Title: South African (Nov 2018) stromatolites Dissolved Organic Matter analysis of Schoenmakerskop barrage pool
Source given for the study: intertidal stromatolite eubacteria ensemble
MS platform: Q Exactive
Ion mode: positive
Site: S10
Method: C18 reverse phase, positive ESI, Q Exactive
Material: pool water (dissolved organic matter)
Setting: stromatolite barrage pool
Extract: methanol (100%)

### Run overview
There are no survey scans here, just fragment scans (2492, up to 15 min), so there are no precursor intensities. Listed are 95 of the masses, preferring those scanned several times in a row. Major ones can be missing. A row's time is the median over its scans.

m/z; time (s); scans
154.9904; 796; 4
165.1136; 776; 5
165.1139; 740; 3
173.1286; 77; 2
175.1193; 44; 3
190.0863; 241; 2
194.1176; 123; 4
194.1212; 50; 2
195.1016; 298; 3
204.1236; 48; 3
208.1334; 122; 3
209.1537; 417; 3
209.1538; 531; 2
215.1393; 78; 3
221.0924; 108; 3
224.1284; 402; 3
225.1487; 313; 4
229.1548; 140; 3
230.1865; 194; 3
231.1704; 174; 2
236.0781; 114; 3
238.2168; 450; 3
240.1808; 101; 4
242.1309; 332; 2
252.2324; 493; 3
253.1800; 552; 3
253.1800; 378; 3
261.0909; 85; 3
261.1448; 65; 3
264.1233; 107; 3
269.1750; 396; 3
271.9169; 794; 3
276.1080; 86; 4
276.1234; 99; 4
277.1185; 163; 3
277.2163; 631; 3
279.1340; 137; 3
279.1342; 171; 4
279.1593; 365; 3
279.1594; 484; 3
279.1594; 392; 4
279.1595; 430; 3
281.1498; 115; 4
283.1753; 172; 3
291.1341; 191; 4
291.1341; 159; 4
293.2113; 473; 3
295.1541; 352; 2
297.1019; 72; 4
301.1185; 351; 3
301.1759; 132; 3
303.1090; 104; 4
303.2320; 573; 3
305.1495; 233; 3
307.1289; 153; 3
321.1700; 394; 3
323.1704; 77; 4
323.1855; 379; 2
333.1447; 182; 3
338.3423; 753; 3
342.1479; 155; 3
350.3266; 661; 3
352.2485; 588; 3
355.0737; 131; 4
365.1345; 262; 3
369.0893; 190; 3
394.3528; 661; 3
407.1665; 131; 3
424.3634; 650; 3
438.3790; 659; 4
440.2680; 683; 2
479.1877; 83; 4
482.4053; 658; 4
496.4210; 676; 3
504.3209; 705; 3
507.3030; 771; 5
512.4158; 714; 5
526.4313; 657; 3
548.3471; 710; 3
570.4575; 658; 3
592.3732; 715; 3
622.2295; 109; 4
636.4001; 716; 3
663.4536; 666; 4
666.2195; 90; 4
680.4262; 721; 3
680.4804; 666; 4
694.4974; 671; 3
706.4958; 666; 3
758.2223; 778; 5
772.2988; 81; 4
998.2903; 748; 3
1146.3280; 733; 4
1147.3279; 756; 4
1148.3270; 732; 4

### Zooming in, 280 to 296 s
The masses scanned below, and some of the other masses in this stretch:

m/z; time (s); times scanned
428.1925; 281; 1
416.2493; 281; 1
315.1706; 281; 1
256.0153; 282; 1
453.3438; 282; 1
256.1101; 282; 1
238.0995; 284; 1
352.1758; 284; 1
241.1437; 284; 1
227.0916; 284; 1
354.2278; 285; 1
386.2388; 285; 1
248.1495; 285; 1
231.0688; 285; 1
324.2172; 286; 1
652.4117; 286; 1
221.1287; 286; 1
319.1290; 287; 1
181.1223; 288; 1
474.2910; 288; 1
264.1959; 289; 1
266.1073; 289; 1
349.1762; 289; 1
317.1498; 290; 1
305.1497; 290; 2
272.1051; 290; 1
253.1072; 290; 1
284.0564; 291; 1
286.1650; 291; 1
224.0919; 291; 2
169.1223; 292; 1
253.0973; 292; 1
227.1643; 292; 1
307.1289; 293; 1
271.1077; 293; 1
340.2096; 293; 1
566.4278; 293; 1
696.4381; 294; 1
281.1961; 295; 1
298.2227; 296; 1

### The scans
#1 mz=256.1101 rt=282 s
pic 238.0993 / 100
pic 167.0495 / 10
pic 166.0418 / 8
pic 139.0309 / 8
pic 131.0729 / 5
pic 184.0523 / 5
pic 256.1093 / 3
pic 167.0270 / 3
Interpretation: [M+H]+ of C13H18ClNO2: Radafaxine, CC1NC(C)(C)COC1(O)c1cccc(Cl)c1, or an isomer much like it.
Peak assignments: m/z 256.1093 C13H19ClNO2+ precursor | m/z 238.0993 C13H17ClNO+ loss of H2O | m/z 184.0523 C9H11ClNO+ loss of C4H8O | m/z 167.0495 C9H10ClN+• | m/z 166.0418 C9H9ClN+ loss of C4H10O2 | m/z 139.0309 C8H8Cl+
Candidates for C13H18ClNO2 [M+H]+, with the chance of each: Radafaxine, CC1NC(C)(C)COC1(O)c1cccc(Cl)c1, p=0.10 | hydroxybupropion, CC(NC(C)(C)CO)C(=O)c1cccc(Cl)c1, p=0.03 | other, p=0.87

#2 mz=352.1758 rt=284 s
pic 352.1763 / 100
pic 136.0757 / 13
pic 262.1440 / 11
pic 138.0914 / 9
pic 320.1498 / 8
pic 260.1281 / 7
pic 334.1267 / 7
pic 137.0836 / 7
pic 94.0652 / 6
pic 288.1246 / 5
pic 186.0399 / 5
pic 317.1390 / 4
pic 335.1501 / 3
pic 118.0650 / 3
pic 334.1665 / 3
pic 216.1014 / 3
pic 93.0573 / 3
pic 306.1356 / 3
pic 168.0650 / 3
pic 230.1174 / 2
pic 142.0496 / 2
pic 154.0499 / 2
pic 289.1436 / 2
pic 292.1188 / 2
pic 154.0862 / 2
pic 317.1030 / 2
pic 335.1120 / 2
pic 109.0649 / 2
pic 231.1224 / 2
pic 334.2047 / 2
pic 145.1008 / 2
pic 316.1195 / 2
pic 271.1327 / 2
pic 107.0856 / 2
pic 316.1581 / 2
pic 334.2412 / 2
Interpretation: Ion formula C18H26NO6+; adduct and structure open.
Peak assignments: m/z 352.1763 C18H26NO6+ precursor | m/z 335.1501 C18H23O6+ loss of NH3 | m/z 320.1498 C17H22NO5+ loss of CH4O | m/z 317.1390 C18H21O5+ loss of H2O + NH3 | m/z 292.1188 C15H18NO5+ loss of C3H8O | m/z 289.1436 C17H21O4+ loss of CH5NO2 | m/z 271.1327 C17H19O3+ | m/z 262.1440 C15H20NO3+ loss of C3H6O3 | m/z 260.1281 C15H18NO3+ loss of C3H8O3 | m/z 231.1224 C11H19O5+ | m/z 230.1174 C14H16NO2+ | m/z 216.1014 C13H14NO2+ | m/z 186.0399 C7H8NO5+ | m/z 168.0650 C8H10NO3+ | m/z 154.0862 C8H12NO2+ | m/z 154.0499 C7H8NO3+ | m/z 145.1008 C11H13+ | m/z 142.0496 C6H8NO3+ | m/z 138.0914 C8H12NO+ | m/z 137.0836 C8H11NO+• | m/z 136.0757 C8H10NO+ | m/z 118.0650 C8H8N+ | m/z 109.0649 C7H9O+ | m/z 107.0856 C8H11+ | m/z 94.0652 C6H8N+ | m/z 93.0573 C6H7N+•

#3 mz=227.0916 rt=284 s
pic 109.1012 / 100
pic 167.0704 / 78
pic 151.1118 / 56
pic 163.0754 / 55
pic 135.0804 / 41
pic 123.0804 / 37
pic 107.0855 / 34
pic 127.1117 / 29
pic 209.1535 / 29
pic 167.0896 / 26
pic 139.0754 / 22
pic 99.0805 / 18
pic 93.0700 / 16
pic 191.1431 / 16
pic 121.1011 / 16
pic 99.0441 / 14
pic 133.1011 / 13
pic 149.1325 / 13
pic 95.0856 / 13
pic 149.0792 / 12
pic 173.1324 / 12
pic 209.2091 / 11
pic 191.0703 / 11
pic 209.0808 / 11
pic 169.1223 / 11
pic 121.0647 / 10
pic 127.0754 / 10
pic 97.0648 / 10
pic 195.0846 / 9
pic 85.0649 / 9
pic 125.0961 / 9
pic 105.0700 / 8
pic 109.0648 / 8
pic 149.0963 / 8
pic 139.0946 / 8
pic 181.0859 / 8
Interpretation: Likely formula C11H14O5 ([M+H]+, ion C11H15O5+).
Peak assignments: m/z 209.0808 C11H13O4+ loss of H2O | m/z 191.0703 C11H11O3+ loss of 2 H2O | m/z 181.0859 C10H13O3+ loss of CH2O2 | m/z 167.0704 C9H11O3+ loss of C2H4O2 | m/z 163.0754 C10H11O2+ loss of CH2O2 + H2O | m/z 149.0963 C10H13O+ loss of CH2O4 | m/z 139.0754 C8H11O2+ loss of C3H4O3 | m/z 135.0804 C9H11O+ loss of C2H4O4 | m/z 127.1117 C8H15O+ loss of C3O4 | m/z 127.0754 C7H11O2+ | m/z 125.0961 C8H13O+ | m/z 123.0804 C8H11O+ | m/z 121.0647 C8H9O+ | m/z 109.1012 C8H13+ | m/z 109.0648 C7H9O+ | m/z 107.0855 C8H11+ | m/z 105.0700 C8H9+ | m/z 99.0805 C6H11O+ | m/z 99.0441 C5H7O2+ | m/z 97.0648 C6H9O+ | m/z 95.0856 C7H11+ | m/z 93.0700 C7H9+ | m/z 85.0649 C5H9O+
Candidates for C11H14O5 [M+H]+, with the chance of each: O=C1CC2CCCC3CC4OOC23C(O1)O4, p=0.27 | 3-(3-methylfuran-2,5-diyl)-dipropionic acid, Cc1cc(CCC(=O)O)oc1CCC(=O)O, p=0.04 | other, p=0.69

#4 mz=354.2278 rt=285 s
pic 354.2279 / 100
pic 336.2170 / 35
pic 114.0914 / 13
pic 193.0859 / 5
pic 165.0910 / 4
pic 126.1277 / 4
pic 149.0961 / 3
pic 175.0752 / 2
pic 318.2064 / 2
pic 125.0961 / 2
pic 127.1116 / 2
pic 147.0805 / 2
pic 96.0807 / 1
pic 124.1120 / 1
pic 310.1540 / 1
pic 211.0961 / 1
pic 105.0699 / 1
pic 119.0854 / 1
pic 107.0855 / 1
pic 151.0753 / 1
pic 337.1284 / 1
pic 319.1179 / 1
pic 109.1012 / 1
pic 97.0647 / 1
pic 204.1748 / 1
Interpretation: Likely formula C19H31NO5 ([M+H]+, ion C19H32NO5+).
Peak assignments: m/z 354.2279 C19H32NO5+ precursor | m/z 336.2170 C19H30NO4+ loss of H2O | m/z 318.2064 C19H28NO3+ loss of 2 H2O | m/z 193.0859 C11H13O3+ | m/z 175.0752 C11H11O2+ | m/z 165.0910 C10H13O2+ | m/z 149.0961 C10H13O+ | m/z 147.0805 C10H11O+ | m/z 127.1116 C8H15O+ | m/z 126.1277 C8H16N+ | m/z 125.0961 C8H13O+ | m/z 114.0914 C6H12NO+ | m/z 96.0807 C6H10N+

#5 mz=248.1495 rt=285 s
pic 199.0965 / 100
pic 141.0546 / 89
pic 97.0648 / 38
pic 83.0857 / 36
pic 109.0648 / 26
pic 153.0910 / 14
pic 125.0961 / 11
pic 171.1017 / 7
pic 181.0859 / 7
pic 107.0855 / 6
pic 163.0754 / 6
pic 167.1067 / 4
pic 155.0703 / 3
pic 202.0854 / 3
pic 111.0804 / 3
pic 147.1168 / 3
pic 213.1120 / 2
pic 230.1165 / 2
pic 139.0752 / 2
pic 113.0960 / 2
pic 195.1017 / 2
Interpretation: Likely formula C11H18O5 ([M+NH4]+, ion C11H22NO5+).
Peak assignments: m/z 199.0965 C10H15O4+ | m/z 181.0859 C10H13O3+ | m/z 171.1017 C9H15O3+ loss of C2H7NO2 | m/z 163.0754 C10H11O2+ | m/z 153.0910 C9H13O2+ | m/z 125.0961 C8H13O+ | m/z 109.0648 C7H9O+ | m/z 107.0855 C8H11+ | m/z 97.0648 C6H9O+ | m/z 83.0857 C6H11+

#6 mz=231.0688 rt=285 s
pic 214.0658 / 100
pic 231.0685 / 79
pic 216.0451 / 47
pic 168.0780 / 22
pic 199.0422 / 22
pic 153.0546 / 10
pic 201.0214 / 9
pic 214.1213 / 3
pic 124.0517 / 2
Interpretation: Likely formula C10H14O4S ([M+H]+, ion C10H15O4S+).
Peak assignments: m/z 231.0685 C10H15O4S+ precursor | m/z 216.0451 C9H12O4S+• | m/z 214.0658 C10H14O3S+• | m/z 201.0214 C8H9O4S+ loss of C2H6 | m/z 199.0422 C9H11O3S+ loss of CH4O | m/z 168.0780 C9H12O3+• | m/z 153.0546 C8H9O3+ loss of C2H6OS
Candidates for C10H14O4S [M+H]+, with the chance of each: 1,2,3-trimethoxy-5-methylsulfinylbenzene, COc1cc(S(C)=O)cc(OC)c1OC, p=0.14 | COc1cc(OC)c([S+](C)[O-])cc1OC (in silico), p=0.09 | COc1cc([S+](C)[O-])c(C)c(O)c1OC (in silico), p=0.03 | other, p=0.74

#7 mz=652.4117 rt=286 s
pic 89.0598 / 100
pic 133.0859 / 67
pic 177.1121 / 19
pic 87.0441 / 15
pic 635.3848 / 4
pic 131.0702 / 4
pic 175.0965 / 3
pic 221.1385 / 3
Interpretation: C28H58O15, [M+NH4]+: HO-PEG14-OH or an isomer (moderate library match). OCCOCCOCCOCCOCCOCCOCCOCCOCCOCCOCCOCCOCCOCCO.
Peak assignments: m/z 635.3848 C28H59O15+ loss of NH3 | m/z 221.1385 C10H21O5+ | m/z 177.1121 C8H17O4+ | m/z 175.0965 C8H15O4+ | m/z 131.0702 C6H11O3+ | m/z 89.0598 C4H9O2+ | m/z 87.0441 C4H7O2+

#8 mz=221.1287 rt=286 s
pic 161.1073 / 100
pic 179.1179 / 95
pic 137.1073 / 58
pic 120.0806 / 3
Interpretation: Ion formula C12H17N2O2+; adduct and structure open.
Peak assignments: m/z 179.1179 C10H15N2O+ loss of C2H2O | m/z 161.1073 C10H13N2+ loss of C2H4O2 | m/z 137.1073 C8H13N2+ loss of C4H4O2

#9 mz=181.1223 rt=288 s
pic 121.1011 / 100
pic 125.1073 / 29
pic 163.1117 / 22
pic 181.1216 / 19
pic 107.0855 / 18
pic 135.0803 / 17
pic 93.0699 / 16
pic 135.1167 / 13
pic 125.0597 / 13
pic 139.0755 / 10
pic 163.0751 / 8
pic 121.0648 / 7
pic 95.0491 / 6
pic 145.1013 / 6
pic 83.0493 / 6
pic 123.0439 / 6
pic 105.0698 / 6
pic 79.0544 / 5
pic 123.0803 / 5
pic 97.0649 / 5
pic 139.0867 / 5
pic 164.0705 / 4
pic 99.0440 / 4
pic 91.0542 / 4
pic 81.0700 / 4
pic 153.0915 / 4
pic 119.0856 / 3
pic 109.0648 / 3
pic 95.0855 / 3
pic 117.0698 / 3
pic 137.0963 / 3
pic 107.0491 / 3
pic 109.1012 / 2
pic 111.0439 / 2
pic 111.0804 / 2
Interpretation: Ion formula C11H17O2+; adduct and structure open.
Peak assignments: m/z 181.1216 C11H17O2+ precursor | m/z 163.1117 C11H15O+ loss of H2O | m/z 145.1013 C11H13+ loss of 2 H2O | m/z 139.0755 C8H11O2+ loss of C3H6 | m/z 135.1167 C10H15+ loss of CH2O2 | m/z 135.0803 C9H11O+ loss of C2H6O | m/z 125.0597 C7H9O2+ loss of C4H8 | m/z 123.0803 C8H11O+ loss of C3H6O | m/z 123.0439 C7H7O2+ loss of C4H10 | m/z 121.0648 C8H9O+ loss of C3H8O | m/z 107.0855 C8H11+ loss of C3H6O2 | m/z 105.0698 C8H9+ loss of C3H8O2 | m/z 99.0440 C5H7O2+ loss of C6H10 | m/z 97.0649 C6H9O+ loss of C5H8O | m/z 95.0491 C6H7O+ loss of C5H10O | m/z 93.0699 C7H9+ loss of C4H8O2 | m/z 91.0542 C7H7+ loss of C4H10O2 | m/z 83.0493 C5H7O+ loss of C6H10O | m/z 79.0544 C6H7+

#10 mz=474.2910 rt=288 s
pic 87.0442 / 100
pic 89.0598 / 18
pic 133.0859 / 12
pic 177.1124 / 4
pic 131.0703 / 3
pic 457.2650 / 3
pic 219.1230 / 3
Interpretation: Likely formula C20H40O11 ([M+NH4]+, ion C20H44NO11+). Likely class: Organooxygen compounds.
Peak assignments: m/z 89.0598 C4H9O2+ | m/z 87.0442 C4H7O2+
Candidates for C20H40O11 [M+NH4]+, with the chance of each: CC(=O)OCCOCCOCCOCCOCCOCCOCCOCCOCCO (in silico), p=0.23 | other, p=0.77

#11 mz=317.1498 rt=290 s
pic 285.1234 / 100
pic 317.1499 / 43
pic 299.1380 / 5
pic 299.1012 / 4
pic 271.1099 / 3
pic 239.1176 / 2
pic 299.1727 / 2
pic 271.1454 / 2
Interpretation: Ion formula C17H21N2O4+; adduct and structure open.
Peak assignments: m/z 317.1499 C17H21N2O4+ precursor | m/z 299.1380 C17H19N2O3+ loss of H2O | m/z 285.1234 C16H17N2O3+ loss of CH4O

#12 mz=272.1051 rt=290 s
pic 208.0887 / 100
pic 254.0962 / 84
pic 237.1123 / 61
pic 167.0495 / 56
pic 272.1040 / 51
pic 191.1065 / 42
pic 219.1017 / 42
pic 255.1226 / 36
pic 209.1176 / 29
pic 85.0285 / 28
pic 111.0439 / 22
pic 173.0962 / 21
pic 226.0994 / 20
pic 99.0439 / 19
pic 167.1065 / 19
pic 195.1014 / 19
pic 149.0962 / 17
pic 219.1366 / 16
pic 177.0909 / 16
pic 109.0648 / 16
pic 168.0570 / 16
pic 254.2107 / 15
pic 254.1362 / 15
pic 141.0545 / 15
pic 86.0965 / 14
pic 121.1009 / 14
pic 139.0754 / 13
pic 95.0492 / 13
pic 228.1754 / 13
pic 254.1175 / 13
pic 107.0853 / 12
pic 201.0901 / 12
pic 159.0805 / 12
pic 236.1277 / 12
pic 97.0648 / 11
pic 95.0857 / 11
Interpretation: Likely formula C13H18ClNO3 ([M+H]+, ion C13H19ClNO3+). This scan alone may not settle the call.
Peak assignments: m/z 272.1040 C13H19ClNO3+ precursor | m/z 236.1277 C13H18NO3+ loss of HCl | m/z 226.0994 C12H17ClNO+ loss of CH2O2 | m/z 209.1176 C12H17O3+ loss of CH2ClN | m/z 208.0887 C12H15ClN+ loss of CH2O2 + H2O | m/z 195.1014 C11H15O3+ loss of C2H4ClN | m/z 191.1065 C12H15O2+ loss of CH4ClNO | m/z 177.0909 C11H13O2+ loss of C2H6ClNO | m/z 173.0962 C12H13O+ | m/z 168.0570 C9H11ClN+ | m/z 167.1065 C10H15O2+ | m/z 167.0495 C9H10ClN+• | m/z 159.0805 C11H11O+ | m/z 149.0962 C10H13O+ | m/z 141.0545 C7H9O3+ | m/z 139.0754 C8H11O2+ | m/z 111.0439 C6H7O2+ | m/z 109.0648 C7H9O+ | m/z 107.0853 C8H11+ | m/z 99.0439 C5H7O2+ | m/z 97.0648 C6H9O+ | m/z 95.0857 C7H11+ | m/z 95.0492 C6H7O+ | m/z 86.0965 C5H12N+ | m/z 85.0285 C4H5O2+
Candidates for C13H18ClNO3 [M+H]+, with the chance of each: CCC(NC(C)C(O)c1ccc(Cl)cc1)C(=O)O, p=0.42 | CCC(NCC(O)c1ccc(Cl)c(C)c1)C(=O)O, p=0.03 | other, p=0.55

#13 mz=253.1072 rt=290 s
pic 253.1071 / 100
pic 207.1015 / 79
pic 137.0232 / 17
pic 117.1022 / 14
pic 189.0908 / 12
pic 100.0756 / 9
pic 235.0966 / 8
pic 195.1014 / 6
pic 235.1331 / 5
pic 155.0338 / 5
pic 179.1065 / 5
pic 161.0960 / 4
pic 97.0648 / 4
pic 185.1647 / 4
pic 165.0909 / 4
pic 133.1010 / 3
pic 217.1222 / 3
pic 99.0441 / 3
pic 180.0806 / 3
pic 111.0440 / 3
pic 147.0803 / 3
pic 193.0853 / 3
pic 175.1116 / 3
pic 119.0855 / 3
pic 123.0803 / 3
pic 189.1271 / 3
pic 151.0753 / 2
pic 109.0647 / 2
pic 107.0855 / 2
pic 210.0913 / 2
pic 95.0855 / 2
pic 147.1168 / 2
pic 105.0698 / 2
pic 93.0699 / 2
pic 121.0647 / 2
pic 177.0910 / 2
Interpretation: Likely formula C13H16O5 ([M+H]+, ion C13H17O5+).
Peak assignments: m/z 253.1071 C13H17O5+ precursor | m/z 235.0966 C13H15O4+ loss of H2O | m/z 207.1015 C12H15O3+ loss of CH2O2 | m/z 195.1014 C11H15O3+ loss of C2H2O2 | m/z 189.0908 C12H13O2+ loss of CH2O2 + H2O | m/z 179.1065 C11H15O2+ loss of C2H2O3 | m/z 165.0909 C10H13O2+ loss of C3H4O3 | m/z 161.0960 C11H13O+ loss of C2H4O4 | m/z 155.0338 C7H7O4+ loss of C6H10O | m/z 137.0232 C7H5O3+ | m/z 99.0441 C5H7O2+ | m/z 97.0648 C6H9O+

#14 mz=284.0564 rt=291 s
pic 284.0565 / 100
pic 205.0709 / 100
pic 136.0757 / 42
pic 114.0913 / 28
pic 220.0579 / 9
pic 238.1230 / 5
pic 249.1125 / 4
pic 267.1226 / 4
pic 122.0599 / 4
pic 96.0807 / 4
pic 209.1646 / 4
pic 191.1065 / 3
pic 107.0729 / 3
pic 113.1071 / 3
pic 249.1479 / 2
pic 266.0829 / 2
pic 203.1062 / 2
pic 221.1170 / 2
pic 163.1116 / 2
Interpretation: Likely formula C10H12F3NO3S ([M+H]+, ion C10H13F3NO3S+). Likely class: Pyridines and derivatives.
Peak assignments: m/z 284.0565 C10H13F3NO3S+ precursor | m/z 220.0579 C9H9F3NO2+ loss of CH4OS | m/z 205.0709 C9H10F3NO+• | m/z 136.0757 C8H10NO+ | m/z 114.0913 C6H12NO+
Candidates for C10H12F3NO3S [M+H]+, with the chance of each: Cc1c(OCC(F)(F)F)ccnc1CS(C)(=O)=O, p=0.18 | other, p=0.82

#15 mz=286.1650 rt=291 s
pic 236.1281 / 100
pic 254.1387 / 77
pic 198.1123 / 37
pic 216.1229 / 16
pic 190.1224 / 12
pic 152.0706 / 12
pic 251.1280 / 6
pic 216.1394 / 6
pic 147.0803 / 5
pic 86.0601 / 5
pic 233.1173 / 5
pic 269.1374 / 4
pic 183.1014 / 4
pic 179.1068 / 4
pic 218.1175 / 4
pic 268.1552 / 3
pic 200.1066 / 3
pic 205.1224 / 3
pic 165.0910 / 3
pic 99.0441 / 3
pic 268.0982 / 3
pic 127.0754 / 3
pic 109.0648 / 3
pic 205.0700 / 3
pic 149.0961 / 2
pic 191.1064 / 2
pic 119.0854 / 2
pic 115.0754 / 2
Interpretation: Ion formula C14H24NO5+; adduct and structure open.
Peak assignments: m/z 269.1374 C14H21O5+ loss of NH3 | m/z 254.1387 C13H20NO4+ loss of CH4O | m/z 251.1280 C14H19O4+ loss of H2O + NH3 | m/z 236.1281 C13H18NO3+ | m/z 233.1173 C14H17O3+ loss of 2 H2O + NH3 | m/z 216.1229 C10H18NO4+ loss of C4H6O | m/z 198.1123 C10H16NO3+ loss of C4H8O2 | m/z 190.1224 C12H16NO+ | m/z 152.0706 C8H10NO2+ | m/z 147.0803 C10H11O+ | m/z 86.0601 C4H8NO+

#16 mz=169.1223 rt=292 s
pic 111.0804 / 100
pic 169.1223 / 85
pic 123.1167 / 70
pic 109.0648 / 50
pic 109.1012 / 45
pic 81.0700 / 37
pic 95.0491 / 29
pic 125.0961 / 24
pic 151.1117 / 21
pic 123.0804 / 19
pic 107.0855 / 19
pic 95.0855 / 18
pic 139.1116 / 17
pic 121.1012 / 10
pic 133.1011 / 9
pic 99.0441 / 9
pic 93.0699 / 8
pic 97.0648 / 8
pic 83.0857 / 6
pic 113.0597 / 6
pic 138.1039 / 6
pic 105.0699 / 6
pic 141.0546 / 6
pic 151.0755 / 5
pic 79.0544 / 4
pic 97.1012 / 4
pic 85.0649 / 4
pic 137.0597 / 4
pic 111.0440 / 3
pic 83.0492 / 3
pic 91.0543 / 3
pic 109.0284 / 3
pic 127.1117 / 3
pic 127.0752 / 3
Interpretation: Ion formula C10H17O2+; adduct and structure open.
Peak assignments: m/z 169.1223 C10H17O2+ precursor | m/z 151.1117 C10H15O+ loss of H2O | m/z 139.1116 C9H15O+ loss of CH2O | m/z 125.0961 C8H13O+ loss of C2H4O | m/z 123.1167 C9H15+ loss of CH2O2 | m/z 123.0804 C8H11O+ loss of C2H6O | m/z 113.0597 C6H9O2+ loss of C4H8 | m/z 111.0804 C7H11O+ loss of C3H6O | m/z 109.1012 C8H13+ loss of C2H4O2 | m/z 109.0648 C7H9O+ loss of C3H8O | m/z 107.0855 C8H11+ loss of C2H6O2 | m/z 105.0699 C8H9+ | m/z 99.0441 C5H7O2+ loss of C5H10 | m/z 97.1012 C7H13+ loss of C3H4O2 | m/z 97.0648 C6H9O+ loss of C4H8O | m/z 95.0855 C7H11+ loss of C3H6O2 | m/z 95.0491 C6H7O+ loss of C4H10O | m/z 93.0699 C7H9+ loss of C3H8O2 | m/z 85.0649 C5H9O+ loss of C5H8O | m/z 83.0857 C6H11+ loss of C4H6O2 | m/z 81.0700 C6H9+ loss of C4H8O2 | m/z 79.0544 C6H7+ loss of C4H10O2

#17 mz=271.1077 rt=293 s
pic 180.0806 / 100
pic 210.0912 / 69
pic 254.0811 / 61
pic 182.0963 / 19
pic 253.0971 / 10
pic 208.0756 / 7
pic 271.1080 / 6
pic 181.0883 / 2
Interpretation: [M+H]+ of 10,11-Dihydro-10,11-dihydroxycarbamazepine (C15H14N2O3); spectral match. NC(=O)N1c2ccccc2C(O)C(O)c2ccccc21 Regioisomers cannot be ruled out by MS2.
Peak assignments: m/z 271.1080 C15H15N2O3+ precursor | m/z 254.0811 C15H12NO3+ loss of NH3 | m/z 253.0971 C15H13N2O2+ loss of H2O | m/z 210.0912 C14H12NO+ loss of CH3NO2 | m/z 208.0756 C14H10NO+ loss of CH5NO2 | m/z 182.0963 C13H12N+ loss of C2H3NO3 | m/z 180.0806 C13H10N+ loss of C2H5NO3

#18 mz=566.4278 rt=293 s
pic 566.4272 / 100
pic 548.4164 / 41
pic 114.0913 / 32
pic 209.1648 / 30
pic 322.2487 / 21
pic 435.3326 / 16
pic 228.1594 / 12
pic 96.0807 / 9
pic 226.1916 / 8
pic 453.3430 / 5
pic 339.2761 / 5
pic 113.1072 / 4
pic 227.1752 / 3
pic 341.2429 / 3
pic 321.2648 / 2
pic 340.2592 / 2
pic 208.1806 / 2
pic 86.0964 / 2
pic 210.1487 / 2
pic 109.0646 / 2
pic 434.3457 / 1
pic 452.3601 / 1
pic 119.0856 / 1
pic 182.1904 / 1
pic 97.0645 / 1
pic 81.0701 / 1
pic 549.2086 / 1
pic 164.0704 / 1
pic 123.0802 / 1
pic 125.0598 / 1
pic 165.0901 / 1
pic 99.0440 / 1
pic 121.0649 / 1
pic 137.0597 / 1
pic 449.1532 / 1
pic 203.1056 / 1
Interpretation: [M+H]+ of C30H55N5O5; best candidate, uncertain: O=C1CCCCCNC(=O)CCCCCNC(=O)CCCCCNC(=O)CCCCCNC(=O)CCCCCN1.
Peak assignments: m/z 566.4272 C30H56N5O5+ precursor | m/z 548.4164 C30H54N5O4+ loss of H2O | m/z 453.3430 C24H45N4O4+ | m/z 435.3326 C24H43N4O3+ | m/z 341.2429 C18H33N2O4+ | m/z 340.2592 C18H34N3O3+ | m/z 339.2761 C18H35N4O2+ | m/z 322.2487 C18H32N3O2+ | m/z 321.2648 C18H33N4O+ | m/z 228.1594 C12H22NO3+ | m/z 227.1752 C12H23N2O2+ | m/z 226.1916 C12H24N3O+ | m/z 210.1487 C12H20NO2+ | m/z 209.1648 C12H21N2O+ | m/z 208.1806 C12H22N3+ | m/z 114.0913 C6H12NO+ | m/z 113.1072 C6H13N2+ | m/z 96.0807 C6H10N+ | m/z 86.0964 C5H12N+
Candidates for C30H55N5O5 [M+H]+, with the chance of each: O=C1CCCCCNC(=O)CCCCCNC(=O)CCCCCNC(=O)CCCCCNC(=O)CCCCCN1, p=0.58 | other, p=0.42

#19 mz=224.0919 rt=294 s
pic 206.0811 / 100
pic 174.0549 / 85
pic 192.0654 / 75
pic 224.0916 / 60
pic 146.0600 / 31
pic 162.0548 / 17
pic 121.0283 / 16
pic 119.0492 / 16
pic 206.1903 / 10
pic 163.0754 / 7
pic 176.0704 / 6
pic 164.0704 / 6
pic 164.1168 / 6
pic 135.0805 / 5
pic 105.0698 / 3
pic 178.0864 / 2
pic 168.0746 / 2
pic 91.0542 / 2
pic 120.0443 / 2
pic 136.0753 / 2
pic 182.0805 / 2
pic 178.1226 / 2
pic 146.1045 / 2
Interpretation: Likely formula C11H13NO4 ([M+H]+, ion C11H14NO4+).
Peak assignments: m/z 224.0916 C11H14NO4+ precursor | m/z 206.0811 C11H12NO3+ loss of H2O | m/z 192.0654 C10H10NO3+ loss of CH4O | m/z 176.0704 C10H10NO2+ loss of CH4O2 | m/z 174.0549 C10H8NO2+ | m/z 164.0704 C9H10NO2+ loss of C2H4O2 | m/z 163.0754 C10H11O2+ loss of CH3NO2 | m/z 162.0548 C9H8NO2+ loss of C2H6O2 | m/z 146.0600 C9H8NO+ loss of C2H6O3 | m/z 135.0805 C9H11O+ loss of C2H3NO3 | m/z 121.0283 C7H5O2+ | m/z 119.0492 C8H7O+
Candidates for C11H13NO4 [M+H]+, with the chance of each: COC(=O)C1=CNC2OCC3(O)C=CC1C23, p=0.23 | COC(=O)C(CO)N=Cc1ccc(O)cc1, p=0.09 | COC(=O)C(CO)N=Cc1ccccc1O, p=0.05 | other, p=0.63

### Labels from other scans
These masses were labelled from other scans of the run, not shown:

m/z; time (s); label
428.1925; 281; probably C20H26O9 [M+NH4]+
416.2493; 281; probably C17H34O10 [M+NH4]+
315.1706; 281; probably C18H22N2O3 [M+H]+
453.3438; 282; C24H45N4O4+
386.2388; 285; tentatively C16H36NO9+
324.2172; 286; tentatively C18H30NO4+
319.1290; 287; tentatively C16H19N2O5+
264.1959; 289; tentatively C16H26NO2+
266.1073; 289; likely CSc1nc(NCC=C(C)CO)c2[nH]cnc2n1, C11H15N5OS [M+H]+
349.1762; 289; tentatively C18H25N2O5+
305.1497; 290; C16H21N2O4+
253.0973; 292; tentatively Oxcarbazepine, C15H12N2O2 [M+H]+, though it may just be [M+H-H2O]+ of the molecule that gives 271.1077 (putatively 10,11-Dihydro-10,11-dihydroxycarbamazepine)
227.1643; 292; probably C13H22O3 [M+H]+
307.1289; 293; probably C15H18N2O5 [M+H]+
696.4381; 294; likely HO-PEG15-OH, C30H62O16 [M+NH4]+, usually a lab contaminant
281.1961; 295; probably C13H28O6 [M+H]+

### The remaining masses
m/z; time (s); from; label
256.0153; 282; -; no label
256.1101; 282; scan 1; Radafaxine or an isomer, C13H18ClNO2 [M+H]+
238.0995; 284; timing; probably [M+H-H2O]+ of the molecule that gives 256.1101 (Radafaxine or an isomer)
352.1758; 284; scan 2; C18H26NO6+
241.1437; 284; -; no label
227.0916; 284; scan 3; probably C11H14O5 [M+H]+
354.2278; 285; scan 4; probably C19H31NO5 [M+H]+
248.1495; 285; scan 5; probably C11H18O5 [M+NH4]+
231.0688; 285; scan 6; probably C10H14O4S [M+H]+
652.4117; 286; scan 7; tentatively HO-PEG14-OH or an isomer, C28H58O15 [M+NH4]+, usually a lab contaminant
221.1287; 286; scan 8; C12H17N2O2+
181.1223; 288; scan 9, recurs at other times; C11H17O2+ (perhaps background, or a peak's tail)
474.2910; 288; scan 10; probably C20H40O11 [M+NH4]+
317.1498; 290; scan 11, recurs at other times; C17H21N2O4+ (perhaps background, or a peak's tail)
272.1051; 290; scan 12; probably C13H18ClNO3 [M+H]+
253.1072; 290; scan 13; probably C13H16O5 [M+H]+
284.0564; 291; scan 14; probably C10H12F3NO3S [M+H]+
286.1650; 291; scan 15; C14H24NO5+
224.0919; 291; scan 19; probably C11H13NO4 [M+H]+
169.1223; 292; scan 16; C10H17O2+
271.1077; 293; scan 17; putatively 10,11-Dihydro-10,11-dihydroxycarbamazepine, C15H14N2O3 [M+H]+
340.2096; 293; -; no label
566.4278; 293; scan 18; tentatively O=C1CCCCCNC(=O)CCCCCNC(=O)CCCCCNC(=O)CCCCCNC(=O)CCCCCN1, C30H55N5O5 [M+H]+, usually a lab contaminant
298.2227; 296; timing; probably [M+NH4]+ of the molecule that gives 281.1961 (C13H28O6)

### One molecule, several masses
- At 282 s, 2 masses probably come from one molecule, Radafaxine or an isomer (C13H18ClNO2): 256.1101 [M+H]+ and 238.0995 [M+H-H2O]+.
- At 295 s, 2 masses probably come from one molecule, C13H28O6: 281.1961 [M+H]+ and 298.2227 [M+NH4]+.